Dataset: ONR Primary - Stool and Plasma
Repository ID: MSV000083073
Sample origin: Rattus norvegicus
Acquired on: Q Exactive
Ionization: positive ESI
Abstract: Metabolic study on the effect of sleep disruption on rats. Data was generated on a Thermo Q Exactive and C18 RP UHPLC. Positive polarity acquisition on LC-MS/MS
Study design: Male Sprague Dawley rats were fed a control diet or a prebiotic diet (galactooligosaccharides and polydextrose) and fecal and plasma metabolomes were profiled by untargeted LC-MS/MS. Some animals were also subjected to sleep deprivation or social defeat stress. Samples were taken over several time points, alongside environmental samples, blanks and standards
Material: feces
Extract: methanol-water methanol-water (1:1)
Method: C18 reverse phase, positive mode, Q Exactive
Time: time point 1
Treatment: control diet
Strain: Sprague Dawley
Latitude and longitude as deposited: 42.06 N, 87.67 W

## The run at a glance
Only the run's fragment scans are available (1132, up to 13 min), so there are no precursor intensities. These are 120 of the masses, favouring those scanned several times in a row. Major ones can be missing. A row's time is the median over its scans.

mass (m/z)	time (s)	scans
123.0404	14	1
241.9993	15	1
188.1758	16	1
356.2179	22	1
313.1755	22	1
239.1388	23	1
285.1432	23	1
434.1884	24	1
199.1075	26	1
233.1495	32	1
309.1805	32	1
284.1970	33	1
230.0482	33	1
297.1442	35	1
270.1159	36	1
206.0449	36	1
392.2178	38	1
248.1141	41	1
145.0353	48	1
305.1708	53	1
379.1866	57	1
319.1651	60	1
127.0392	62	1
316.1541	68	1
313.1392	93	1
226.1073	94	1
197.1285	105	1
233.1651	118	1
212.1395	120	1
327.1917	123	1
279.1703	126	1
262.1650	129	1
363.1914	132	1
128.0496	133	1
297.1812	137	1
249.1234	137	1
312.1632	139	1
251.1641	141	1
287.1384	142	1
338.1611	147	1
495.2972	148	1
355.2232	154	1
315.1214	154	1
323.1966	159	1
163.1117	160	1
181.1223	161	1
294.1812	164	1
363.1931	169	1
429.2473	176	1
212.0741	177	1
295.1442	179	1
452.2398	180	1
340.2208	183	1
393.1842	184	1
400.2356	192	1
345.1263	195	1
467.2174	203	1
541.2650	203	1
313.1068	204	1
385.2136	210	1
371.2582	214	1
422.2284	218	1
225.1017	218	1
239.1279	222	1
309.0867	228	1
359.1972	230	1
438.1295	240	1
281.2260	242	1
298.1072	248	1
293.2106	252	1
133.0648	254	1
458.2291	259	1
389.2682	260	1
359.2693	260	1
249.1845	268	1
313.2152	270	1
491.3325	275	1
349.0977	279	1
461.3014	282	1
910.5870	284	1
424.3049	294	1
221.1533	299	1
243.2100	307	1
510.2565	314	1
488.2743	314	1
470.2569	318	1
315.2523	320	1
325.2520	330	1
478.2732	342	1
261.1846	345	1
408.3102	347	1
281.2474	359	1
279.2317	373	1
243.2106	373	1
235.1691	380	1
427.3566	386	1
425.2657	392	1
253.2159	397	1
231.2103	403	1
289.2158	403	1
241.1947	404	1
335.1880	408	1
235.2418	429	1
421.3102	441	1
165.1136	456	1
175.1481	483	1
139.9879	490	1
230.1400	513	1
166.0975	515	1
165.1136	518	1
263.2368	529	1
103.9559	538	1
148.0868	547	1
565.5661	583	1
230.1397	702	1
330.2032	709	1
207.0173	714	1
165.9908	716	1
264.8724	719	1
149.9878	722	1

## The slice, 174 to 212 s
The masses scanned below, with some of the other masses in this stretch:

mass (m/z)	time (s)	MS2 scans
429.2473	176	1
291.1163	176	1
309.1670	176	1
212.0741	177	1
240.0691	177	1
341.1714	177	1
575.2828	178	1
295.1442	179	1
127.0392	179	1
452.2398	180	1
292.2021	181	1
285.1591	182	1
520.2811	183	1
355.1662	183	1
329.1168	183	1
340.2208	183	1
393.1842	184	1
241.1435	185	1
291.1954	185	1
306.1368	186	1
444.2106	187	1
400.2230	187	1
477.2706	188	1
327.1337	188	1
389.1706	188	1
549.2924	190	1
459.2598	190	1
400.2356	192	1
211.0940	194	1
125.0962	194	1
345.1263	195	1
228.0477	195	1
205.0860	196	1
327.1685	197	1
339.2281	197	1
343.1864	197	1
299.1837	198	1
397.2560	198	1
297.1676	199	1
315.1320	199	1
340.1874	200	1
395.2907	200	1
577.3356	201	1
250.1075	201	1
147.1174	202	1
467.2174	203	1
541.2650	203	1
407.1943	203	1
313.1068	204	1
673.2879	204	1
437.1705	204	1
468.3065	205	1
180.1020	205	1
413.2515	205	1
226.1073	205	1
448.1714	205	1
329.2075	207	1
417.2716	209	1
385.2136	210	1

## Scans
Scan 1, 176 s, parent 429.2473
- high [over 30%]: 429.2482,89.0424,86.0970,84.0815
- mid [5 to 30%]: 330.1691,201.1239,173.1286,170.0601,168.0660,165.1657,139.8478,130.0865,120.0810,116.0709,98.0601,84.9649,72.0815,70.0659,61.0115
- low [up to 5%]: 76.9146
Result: Small ions: 173.1286 C8H17N2O2+, 168.0660 C8H10NO3+, 130.0865 C6H12NO2+, 120.0810 C8H10N+, 116.0709 C5H10NO2+, 98.0601 C5H8NO+, 86.0970 C5H12N+, 84.0815 C5H10N+, 72.0815 C4H10N+, 70.0659 C4H8N+. Commonly read as 86.0970 (leucine or isoleucine immonium), 84.0815 (lysine or pipecolate immonium), 70.0659 (proline immonium), though other structures fit.

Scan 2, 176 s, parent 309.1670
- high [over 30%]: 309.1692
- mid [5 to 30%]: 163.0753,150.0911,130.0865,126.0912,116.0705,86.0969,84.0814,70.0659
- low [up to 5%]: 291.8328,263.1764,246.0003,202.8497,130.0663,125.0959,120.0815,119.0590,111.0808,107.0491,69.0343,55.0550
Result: Small ions: 130.0865 C6H12NO2+, 116.0705 C5H10NO2+, 111.0808 C7H11O+, 107.0491 C7H7O+, 86.0969 C5H12N+, 84.0814 C5H10N+, 70.0659 C4H8N+, 69.0343 C4H5O+, 55.0550 C4H7+. Commonly read as 86.0969 (leucine or isoleucine immonium), 84.0814 (lysine or pipecolate immonium), 70.0659 (proline immonium), though other structures fit.

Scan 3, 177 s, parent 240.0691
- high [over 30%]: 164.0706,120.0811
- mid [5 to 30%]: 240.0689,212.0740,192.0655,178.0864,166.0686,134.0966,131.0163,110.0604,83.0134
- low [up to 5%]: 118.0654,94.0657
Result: Tentative composition C11H14NO3S+. Confidence 0.58.
Possible structures for C11H13NO3S [M+H]+ (probability): CSCCC1C(=O)OCc2ccc(C=O)n21, p=0.10 | none of these, p=0.90
Assigned peaks: 83.0134 C4H3O2+ | 94.0657 C6H8N+ | 110.0604 C6H8NO+ | 118.0654 C8H8N+ | 120.0811 C8H10N+ | 131.0163 C5H7O2S+ | 134.0966 C9H12N+ | 164.0706 C9H10NO2+ (C2H4OS lost) | 166.0686 C9H12NS+ (C2H2O3 lost) | 178.0864 C10H12NO2+ (CH2OS lost) | 192.0655 C10H10NO3+ (CH4S lost) | 212.0740 C10H14NO2S+ (CO lost) | 240.0689 precursor

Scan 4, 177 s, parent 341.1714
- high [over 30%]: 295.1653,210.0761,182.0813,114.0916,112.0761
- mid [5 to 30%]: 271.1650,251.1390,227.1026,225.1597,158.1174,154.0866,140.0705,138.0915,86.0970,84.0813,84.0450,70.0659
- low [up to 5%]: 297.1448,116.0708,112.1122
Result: Tentative composition C16H25N2O6+. Confidence 0.89.
Assigned peaks: 70.0659 C4H8N+ | 84.0450 C4H6NO+ | 84.0813 C5H10N+ | 86.0970 C5H12N+ | 112.0761 C6H10NO+ | 112.1122 C7H14N+ | 114.0916 C6H12NO+ | 116.0708 C5H10NO2+ | 138.0915 C8H12NO+ | 140.0705 C7H10NO2+ | 154.0866 C8H12NO2+ | 158.1174 C8H16NO2+ | 182.0813 C9H12NO3+ | 210.0761 C10H12NO4+ | 225.1597 C12H21N2O2+ | 227.1026 C10H15N2O4+ | 251.1390 C13H19N2O3+ (C3H6O3 lost) | 271.1650 C13H23N2O4+ (C3H2O2 lost) | 295.1653 C15H23N2O4+ (CH2O2 lost) | 297.1448 C14H21N2O5+ (C2H4O lost)

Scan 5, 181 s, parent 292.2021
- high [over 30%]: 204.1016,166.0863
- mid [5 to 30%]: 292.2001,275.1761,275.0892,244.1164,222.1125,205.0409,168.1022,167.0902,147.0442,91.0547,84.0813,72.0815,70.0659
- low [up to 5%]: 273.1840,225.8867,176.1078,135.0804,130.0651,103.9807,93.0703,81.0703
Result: Ion formula C16H26N3O2+; adduct and structure open. Confidence 0.99.
Assigned peaks: 70.0659 C4H8N+ | 72.0815 C4H10N+ | 81.0703 C6H9+ | 84.0813 C5H10N+ | 91.0547 C7H7+ | 93.0703 C7H9+ | 130.0651 C9H8N+ | 135.0804 C9H11O+ | 147.0442 C9H7O2+ | 166.0863 C9H12NO2+ | 168.1022 C9H14NO2+ | 176.1078 C11H14NO+ | 204.1016 C12H14NO2+ (C4H12N2 lost) | 275.1761 C16H23N2O2+ (NH3 lost) | 292.2001 precursor

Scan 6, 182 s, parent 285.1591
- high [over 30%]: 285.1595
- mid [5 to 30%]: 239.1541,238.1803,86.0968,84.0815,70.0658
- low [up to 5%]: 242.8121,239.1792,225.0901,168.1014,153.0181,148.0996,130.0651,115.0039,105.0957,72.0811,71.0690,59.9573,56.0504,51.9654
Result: Ion formula C17H21N2O2+; adduct and structure open. Confidence 0.99.
Possible structures for C17H20N2O2 [M+H]+ (probability): 3-phenyl-2-(3-pyridin-3-ylpropylamino)propanoic acid, O=C(O)C(Cc1ccccc1)NCCCc1cccnc1, p=0.24 | none of these, p=0.76
Assigned peaks: 56.0504 C3H6N+ | 70.0658 C4H8N+ | 72.0811 C4H10N+ | 84.0815 C5H10N+ | 86.0968 C5H12N+ | 130.0651 C9H8N+ | 148.0996 C9H12N2+• | 168.1014 C9H14NO2+ | 239.1541 C16H19N2+ (CH2O2 lost) | 285.1595 precursor

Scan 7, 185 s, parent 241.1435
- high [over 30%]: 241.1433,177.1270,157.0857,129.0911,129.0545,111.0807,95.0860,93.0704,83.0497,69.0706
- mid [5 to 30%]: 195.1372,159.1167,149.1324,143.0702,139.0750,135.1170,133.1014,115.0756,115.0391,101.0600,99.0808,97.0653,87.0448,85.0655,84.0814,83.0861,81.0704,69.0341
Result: Formula only (level 4): C13H20O4, [M+H]+.
Assigned peaks: 69.0341 C4H5O+ | 69.0706 C5H9+ | 81.0704 C6H9+ | 83.0497 C5H7O+ | 83.0861 C6H11+ | 85.0655 C5H9O+ | 87.0448 C4H7O2+ | 93.0704 C7H9+ | 95.0860 C7H11+ | 97.0653 C6H9O+ | 99.0808 C6H11O+ | 101.0600 C5H9O2+ | 111.0807 C7H11O+ | 115.0391 C5H7O3+ | 115.0756 C6H11O2+ | 129.0545 C6H9O3+ | 129.0911 C7H13O2+ | 133.1014 C10H13+ | 135.1170 C10H15+ | 139.0750 C8H11O2+ | 143.0702 C7H11O3+ (C6H10O lost) | 149.1324 C11H17+ (C2H4O4 lost) | 157.0857 C8H13O3+ (C5H8O lost) | 159.1167 C12H15+ | 177.1270 C12H17O+ (CH2O2 + H2O lost) | 241.1433 precursor

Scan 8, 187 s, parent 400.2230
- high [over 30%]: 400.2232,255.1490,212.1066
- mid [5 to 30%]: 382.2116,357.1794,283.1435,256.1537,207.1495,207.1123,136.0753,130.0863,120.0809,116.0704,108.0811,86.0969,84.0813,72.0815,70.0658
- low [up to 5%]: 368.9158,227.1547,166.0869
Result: Best formula C22H29N3O4 as [M+H]+; not identified further.
Assigned peaks: 70.0658 C4H8N+ | 72.0815 C4H10N+ | 84.0813 C5H10N+ | 86.0969 C5H12N+ | 108.0811 C7H10N+ | 116.0704 C5H10NO2+ | 120.0809 C8H10N+ | 130.0863 C6H12NO2+ | 136.0753 C8H10NO+ | 166.0869 C9H12NO2+ | 207.1123 C11H15N2O2+ | 207.1495 C12H19N2O+ | 212.1066 C14H14NO+ | 227.1547 C15H19N2+ | 255.1490 C16H19N2O+ | 283.1435 C17H19N2O2+ | 382.2116 C22H28N3O3+ (H2O lost) | 400.2232 precursor

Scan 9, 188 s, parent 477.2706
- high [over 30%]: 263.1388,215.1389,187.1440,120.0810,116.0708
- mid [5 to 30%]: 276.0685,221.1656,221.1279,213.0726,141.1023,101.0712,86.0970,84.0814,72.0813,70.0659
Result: C24H37N4O6+; most likely C24H36N4O6 as [M+H]+. No structure assigned. Confidence 0.98. Class: Polypeptides.
Possible structures for C24H36N4O6 [M+H]+ (probability): CCC(C)C(NC(=O)C(N)C(C)O)C(=O)NC(Cc1ccccc1)C(=O)N1CCCC1C(=O)O (in silico), p=0.19 | CC(C)CC(NC(=O)C(N)C(C)O)C(=O)NC(Cc1ccccc1)C(=O)N1CCCC1C(=O)O (in silico), p=0.03 | none of these, p=0.78
Assigned peaks: 70.0659 C4H8N+ | 72.0813 C4H10N+ | 84.0814 C5H10N+ | 86.0970 C5H12N+ | 101.0712 C4H9N2O+ | 116.0708 C5H10NO2+ | 120.0810 C8H10N+ | 141.1023 C7H13N2O+ | 187.1440 C9H19N2O2+ | 215.1389 C10H19N2O3+ | 221.1279 C12H17N2O2+ | 221.1656 C13H21N2O+ | 263.1388 C14H19N2O3+

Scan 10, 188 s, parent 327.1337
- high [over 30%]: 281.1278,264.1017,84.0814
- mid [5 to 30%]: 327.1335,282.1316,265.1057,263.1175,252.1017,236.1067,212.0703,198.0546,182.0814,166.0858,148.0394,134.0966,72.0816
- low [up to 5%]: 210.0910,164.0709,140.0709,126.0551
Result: C18H19N2O4+; most likely C18H18N2O4 as [M+H]+. No structure assigned. Confidence 0.82.
Possible structures for C18H18N2O4 [M+H]+ (probability): NC(CCCCN1C(=O)c2cccc3cccc(c23)C1=O)C(=O)O (in silico), p=0.18 | none of these, p=0.82
Assigned peaks: 72.0816 C4H10N+ | 84.0814 C5H10N+ | 126.0551 C6H8NO2+ | 134.0966 C9H12N+ | 140.0709 C7H10NO2+ | 148.0394 C8H6NO2+ | 164.0709 C9H10NO2+ | 166.0858 C9H12NO2+ | 182.0814 C9H12NO3+ | 198.0546 C12H8NO2+ | 210.0910 C14H12NO+ | 212.0703 C13H10NO2+ | 236.1067 C16H14NO+ (C2H5NO3 lost) | 252.1017 C16H14NO2+ (C2H5NO2 lost) | 263.1175 C17H15N2O+ (CH2O2 + H2O lost) | 264.1017 C17H14NO2+ (CH5NO2 lost) | 281.1278 C17H17N2O2+ (CH2O2 lost) | 327.1335 precursor

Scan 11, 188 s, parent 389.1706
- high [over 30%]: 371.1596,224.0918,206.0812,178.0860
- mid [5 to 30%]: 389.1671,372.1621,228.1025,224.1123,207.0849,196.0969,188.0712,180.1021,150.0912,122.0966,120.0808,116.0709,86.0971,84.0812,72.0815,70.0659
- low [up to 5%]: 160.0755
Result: Ion formula C20H25N2O6+; adduct and structure open. Confidence 0.91. Class: Carboxylic acids and derivatives.
Assigned peaks: 70.0659 C4H8N+ | 72.0815 C4H10N+ | 84.0812 C5H10N+ | 86.0971 C5H12N+ | 116.0709 C5H10NO2+ | 120.0808 C8H10N+ | 122.0966 C8H12N+ | 150.0912 C9H12NO+ | 160.0755 C10H10NO+ | 178.0860 C10H12NO2+ | 180.1021 C10H14NO2+ | 188.0712 C11H10NO2+ | 196.0969 C10H14NO3+ | 206.0812 C11H12NO3+ | 224.0918 C11H14NO4+ | 224.1123 C8H18NO6+ | 228.1025 C14H14NO2+ | 371.1596 C20H23N2O5+ (H2O lost) | 389.1671 precursor

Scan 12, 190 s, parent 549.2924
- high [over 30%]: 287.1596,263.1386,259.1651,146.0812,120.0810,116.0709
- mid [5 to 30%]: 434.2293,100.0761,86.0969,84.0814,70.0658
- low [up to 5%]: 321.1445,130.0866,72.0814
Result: C27H41N4O8+; most likely C27H40N4O8 as [M+H]+. No structure assigned. Confidence 0.97. Class: Carboxylic acids and derivatives.
Assigned peaks: 70.0658 C4H8N+ | 72.0814 C4H10N+ | 84.0814 C5H10N+ | 86.0969 C5H12N+ | 100.0761 C5H10NO+ | 116.0709 C5H10NO2+ | 120.0810 C8H10N+ | 130.0866 C6H12NO2+ | 146.0812 C6H12NO3+ | 259.1651 C12H23N2O4+ | 263.1386 C14H19N2O3+ | 287.1596 C13H23N2O5+ | 321.1445 C16H21N2O5+ | 434.2293 C22H32N3O6+

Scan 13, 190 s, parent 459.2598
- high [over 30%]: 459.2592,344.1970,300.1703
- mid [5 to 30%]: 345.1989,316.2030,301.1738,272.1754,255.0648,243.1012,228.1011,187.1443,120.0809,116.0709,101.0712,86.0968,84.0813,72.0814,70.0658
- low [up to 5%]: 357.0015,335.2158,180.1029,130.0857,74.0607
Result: Ion formula C24H35N4O5+; adduct and structure open. Another ion of the same compound would help confirm this. Confidence 0.97.
Assigned peaks: 70.0658 C4H8N+ | 72.0814 C4H10N+ | 74.0607 C3H8NO+ | 84.0813 C5H10N+ | 86.0968 C5H12N+ | 101.0712 C4H9N2O+ | 116.0709 C5H10NO2+ | 120.0809 C8H10N+ | 130.0857 C6H12NO2+ | 180.1029 C10H14NO2+ | 187.1443 C9H19N2O2+ | 243.1012 C15H15O3+ | 255.0648 C15H11O4+ | 272.1754 C16H22N3O+ | 300.1703 C17H22N3O2+ | 316.2030 C18H26N3O2+ | 344.1970 C19H26N3O3+ | 459.2592 precursor

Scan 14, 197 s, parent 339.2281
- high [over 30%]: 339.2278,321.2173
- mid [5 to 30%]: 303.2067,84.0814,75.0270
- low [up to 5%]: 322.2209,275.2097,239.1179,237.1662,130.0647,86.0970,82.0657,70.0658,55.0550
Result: C18H31N2O4+; most likely C18H30N2O4 as [M+H]+. No structure assigned. Confidence 0.81.
Assigned peaks: 55.0550 C4H7+ | 70.0658 C4H8N+ | 82.0657 C5H8N+ | 84.0814 C5H10N+ | 86.0970 C5H12N+ | 130.0647 C9H8N+ | 303.2067 C18H27N2O2+ (2 H2O lost) | 321.2173 C18H29N2O3+ (H2O lost) | 339.2278 precursor

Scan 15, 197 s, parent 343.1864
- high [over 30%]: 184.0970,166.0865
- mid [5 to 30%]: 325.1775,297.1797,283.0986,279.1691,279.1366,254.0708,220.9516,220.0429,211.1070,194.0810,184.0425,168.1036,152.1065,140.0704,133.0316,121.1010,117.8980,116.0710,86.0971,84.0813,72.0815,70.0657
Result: C16H27N2O6+; most likely C16H26N2O6 as [M+H]+. No structure assigned. Confidence 0.86.
Possible structures for C16H26N2O6 [M+H]+ (probability): CCC(C)C(NC(=O)C1CCCN1C(=O)CCCC(=O)O)C(=O)O (in silico), p=0.10 | none of these, p=0.90
Assigned peaks: 70.0657 C4H8N+ | 72.0815 C4H10N+ | 84.0813 C5H10N+ | 86.0971 C5H12N+ | 116.0710 C5H10NO2+ | 121.1010 C9H13+ | 140.0704 C7H10NO2+ | 152.1065 C9H14NO+ | 166.0865 C9H12NO2+ | 184.0970 C9H14NO3+ | 194.0810 C10H12NO3+ | 325.1775 C16H25N2O5+ (H2O lost)

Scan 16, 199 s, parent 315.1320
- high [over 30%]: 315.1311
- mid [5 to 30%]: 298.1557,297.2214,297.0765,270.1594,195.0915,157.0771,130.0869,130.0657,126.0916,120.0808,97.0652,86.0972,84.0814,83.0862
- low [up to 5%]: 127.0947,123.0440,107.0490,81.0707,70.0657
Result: Small ions: 130.0869 C6H12NO2+, 130.0657 C9H8N+, 126.0916 C7H12NO+, 120.0808 C8H10N+, 107.0490 C7H7O+, 97.0652 C6H9O+, 86.0972 C5H12N+, 84.0814 C5H10N+, 83.0862 C6H11+, 81.0707 C6H9+, 70.0657 C4H8N+. Commonly read as 130.0657 (indole methylene), 120.0808 (phenylalanine immonium), 86.0972 (leucine or isoleucine immonium), though other structures fit.

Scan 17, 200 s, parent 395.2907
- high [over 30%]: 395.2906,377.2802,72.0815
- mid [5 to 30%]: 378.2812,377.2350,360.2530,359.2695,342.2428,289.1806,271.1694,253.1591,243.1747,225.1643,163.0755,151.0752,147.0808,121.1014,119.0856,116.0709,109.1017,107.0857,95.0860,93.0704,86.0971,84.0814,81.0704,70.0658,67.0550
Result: C22H39N2O4+; most likely C22H38N2O4 as [M+H]+. No structure assigned. Confidence 0.93.
Assigned peaks: 67.0550 C5H7+ | 70.0658 C4H8N+ | 72.0815 C4H10N+ | 81.0704 C6H9+ | 84.0814 C5H10N+ | 86.0971 C5H12N+ | 93.0704 C7H9+ | 95.0860 C7H11+ | 107.0857 C8H11+ | 109.1017 C8H13+ | 116.0709 C5H10NO2+ | 119.0856 C9H11+ | 121.1014 C9H13+ | 147.0808 C10H11O+ | 151.0752 C9H11O2+ | 163.0755 C10H11O2+ | 342.2428 C22H32NO2+ (2 H2O + NH3 lost) | 359.2695 C22H35N2O2+ (2 H2O lost) | 360.2530 C22H34NO3+ (H2O + NH3 lost) | 377.2802 C22H37N2O3+ (H2O lost) | 395.2906 precursor

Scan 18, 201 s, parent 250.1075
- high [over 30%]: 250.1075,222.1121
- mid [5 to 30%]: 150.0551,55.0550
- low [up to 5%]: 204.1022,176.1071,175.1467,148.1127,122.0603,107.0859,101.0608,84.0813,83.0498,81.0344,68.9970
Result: Ion formula C13H16NO4+; adduct and structure open. Confidence 1.00.
Assigned peaks: 55.0550 C4H7+ | 68.9970 C3HO2+ | 81.0344 C5H5O+ | 83.0498 C5H7O+ | 84.0813 C5H10N+ | 101.0608 C5H9O2+ | 107.0859 C8H11+ | 122.0603 C7H8NO+ | 148.1127 C10H14N+ | 150.0551 C8H8NO2+ | 176.1071 C11H14NO+ (C2H2O3 lost) | 204.1022 C12H14NO2+ (CH2O2 lost) | 222.1121 C12H16NO3+ (CO lost) | 250.1075 precursor

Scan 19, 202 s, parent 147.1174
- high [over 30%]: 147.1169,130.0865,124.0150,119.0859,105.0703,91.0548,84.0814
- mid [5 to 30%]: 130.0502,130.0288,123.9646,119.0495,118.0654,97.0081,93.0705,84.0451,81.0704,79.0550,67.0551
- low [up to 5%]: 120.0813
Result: Losses from the precursor: C2H4 to 119.0859, C3H6 to 105.0703, C4H8 to 91.0548. Small ions: 119.0859 C9H11+, 105.0703 C8H9+, 93.0705 C7H9+, 91.0548 C7H7+, 81.0704 C6H9+, 79.0550 C6H7+. Commonly read as 91.0548 (benzyl or tropylium), though other structures fit.

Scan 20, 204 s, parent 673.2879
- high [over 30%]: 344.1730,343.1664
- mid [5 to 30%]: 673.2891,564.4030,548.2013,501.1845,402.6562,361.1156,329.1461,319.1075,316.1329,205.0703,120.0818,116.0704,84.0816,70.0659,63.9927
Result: Small ions: 116.0704 C5H10NO2+, 84.0816 C5H10N+, 70.0659 C4H8N+.

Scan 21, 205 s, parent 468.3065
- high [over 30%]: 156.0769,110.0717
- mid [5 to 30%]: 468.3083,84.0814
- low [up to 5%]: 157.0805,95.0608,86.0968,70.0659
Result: Ion formula C24H42N3O6+; adduct and structure open. Confidence 1.00. Class: Carboxylic acids and derivatives.
Assigned peaks: 70.0659 C4H8N+ | 84.0814 C5H10N+ | 86.0968 C5H12N+ | 95.0608 C5H7N2+ | 110.0717 C5H8N3+ | 156.0769 C6H10N3O2+ | 468.3083 precursor

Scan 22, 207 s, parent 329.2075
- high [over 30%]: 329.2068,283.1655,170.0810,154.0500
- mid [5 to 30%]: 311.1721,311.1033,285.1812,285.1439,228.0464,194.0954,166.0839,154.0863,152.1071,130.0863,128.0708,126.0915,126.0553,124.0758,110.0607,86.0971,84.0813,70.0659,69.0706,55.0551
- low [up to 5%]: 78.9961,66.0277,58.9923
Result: Losses from the precursor: C2H6O to 283.1655. Small ions: 154.0863 C8H12NO2+, 154.0500 C7H8NO3+, 152.1071 C9H14NO+, 130.0863 C6H12NO2+, 128.0708 C6H10NO2+, 126.0915 C7H12NO+, 126.0553 C6H8NO2+, 124.0758 C7H10NO+, 110.0607 C6H8NO+, 86.0971 C5H12N+, 84.0813 C5H10N+, 70.0659 C4H8N+, 69.0706 C5H9+. Commonly read as 86.0971 (leucine or isoleucine immonium), 84.0813 (lysine or pipecolate immonium), 70.0659 (proline immonium), though other structures fit.

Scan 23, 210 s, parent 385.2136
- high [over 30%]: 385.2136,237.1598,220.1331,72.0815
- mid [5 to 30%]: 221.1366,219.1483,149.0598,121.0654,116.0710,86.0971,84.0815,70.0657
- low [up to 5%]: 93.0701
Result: Ion formula C22H29N2O4+; adduct and structure open. Confidence 0.98.
Assigned peaks: 70.0657 C4H8N+ | 72.0815 C4H10N+ | 84.0815 C5H10N+ | 86.0971 C5H12N+ | 93.0701 C7H9+ | 116.0710 C5H10NO2+ | 121.0654 C8H9O+ | 149.0598 C9H9O2+ | 220.1331 C13H18NO2+ | 237.1598 C13H21N2O2+ | 385.2136 precursor

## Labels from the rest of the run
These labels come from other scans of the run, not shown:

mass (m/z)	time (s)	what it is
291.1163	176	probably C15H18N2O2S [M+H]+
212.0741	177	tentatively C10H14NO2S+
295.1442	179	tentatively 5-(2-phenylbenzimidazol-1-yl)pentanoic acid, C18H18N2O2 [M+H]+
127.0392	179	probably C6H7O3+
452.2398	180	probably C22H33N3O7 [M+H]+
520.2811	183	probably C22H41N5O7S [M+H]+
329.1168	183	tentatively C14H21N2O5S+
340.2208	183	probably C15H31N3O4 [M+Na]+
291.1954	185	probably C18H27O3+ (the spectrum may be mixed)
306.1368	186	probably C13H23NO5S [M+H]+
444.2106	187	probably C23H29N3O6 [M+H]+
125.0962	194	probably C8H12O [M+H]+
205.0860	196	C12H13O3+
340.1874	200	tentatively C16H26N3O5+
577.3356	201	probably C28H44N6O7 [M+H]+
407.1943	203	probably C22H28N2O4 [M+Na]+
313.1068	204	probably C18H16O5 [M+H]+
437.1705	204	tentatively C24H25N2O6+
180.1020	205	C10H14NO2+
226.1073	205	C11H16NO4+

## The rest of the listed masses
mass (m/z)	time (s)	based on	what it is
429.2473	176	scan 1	unknown
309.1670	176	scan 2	unknown
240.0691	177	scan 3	tentatively C11H14NO3S+
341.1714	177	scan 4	tentatively C16H25N2O6+
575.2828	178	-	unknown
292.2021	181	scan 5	C16H26N3O2+
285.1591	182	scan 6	C17H21N2O2+
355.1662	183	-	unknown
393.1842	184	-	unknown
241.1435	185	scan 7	probably C13H20O4 [M+H]+
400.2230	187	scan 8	probably C22H29N3O4 [M+H]+
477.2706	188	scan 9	probably C24H36N4O6 [M+H]+
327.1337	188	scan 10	probably C18H18N2O4 [M+H]+
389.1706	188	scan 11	C20H25N2O6+
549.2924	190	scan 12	probably C27H40N4O8 [M+H]+
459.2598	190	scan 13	probably C24H35N4O5+
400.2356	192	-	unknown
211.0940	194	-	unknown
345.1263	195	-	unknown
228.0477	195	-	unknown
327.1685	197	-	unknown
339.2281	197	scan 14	probably C18H30N2O4 [M+H]+
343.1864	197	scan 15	probably C16H26N2O6 [M+H]+
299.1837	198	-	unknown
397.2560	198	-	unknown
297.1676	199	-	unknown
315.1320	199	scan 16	unknown
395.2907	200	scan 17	probably C22H38N2O4 [M+H]+
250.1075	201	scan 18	C13H16NO4+
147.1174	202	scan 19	unknown
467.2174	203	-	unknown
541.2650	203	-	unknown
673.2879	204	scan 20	unknown
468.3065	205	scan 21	C24H42N3O6+
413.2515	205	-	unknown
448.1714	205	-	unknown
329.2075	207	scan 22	unknown
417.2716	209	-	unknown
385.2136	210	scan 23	C22H29N2O4+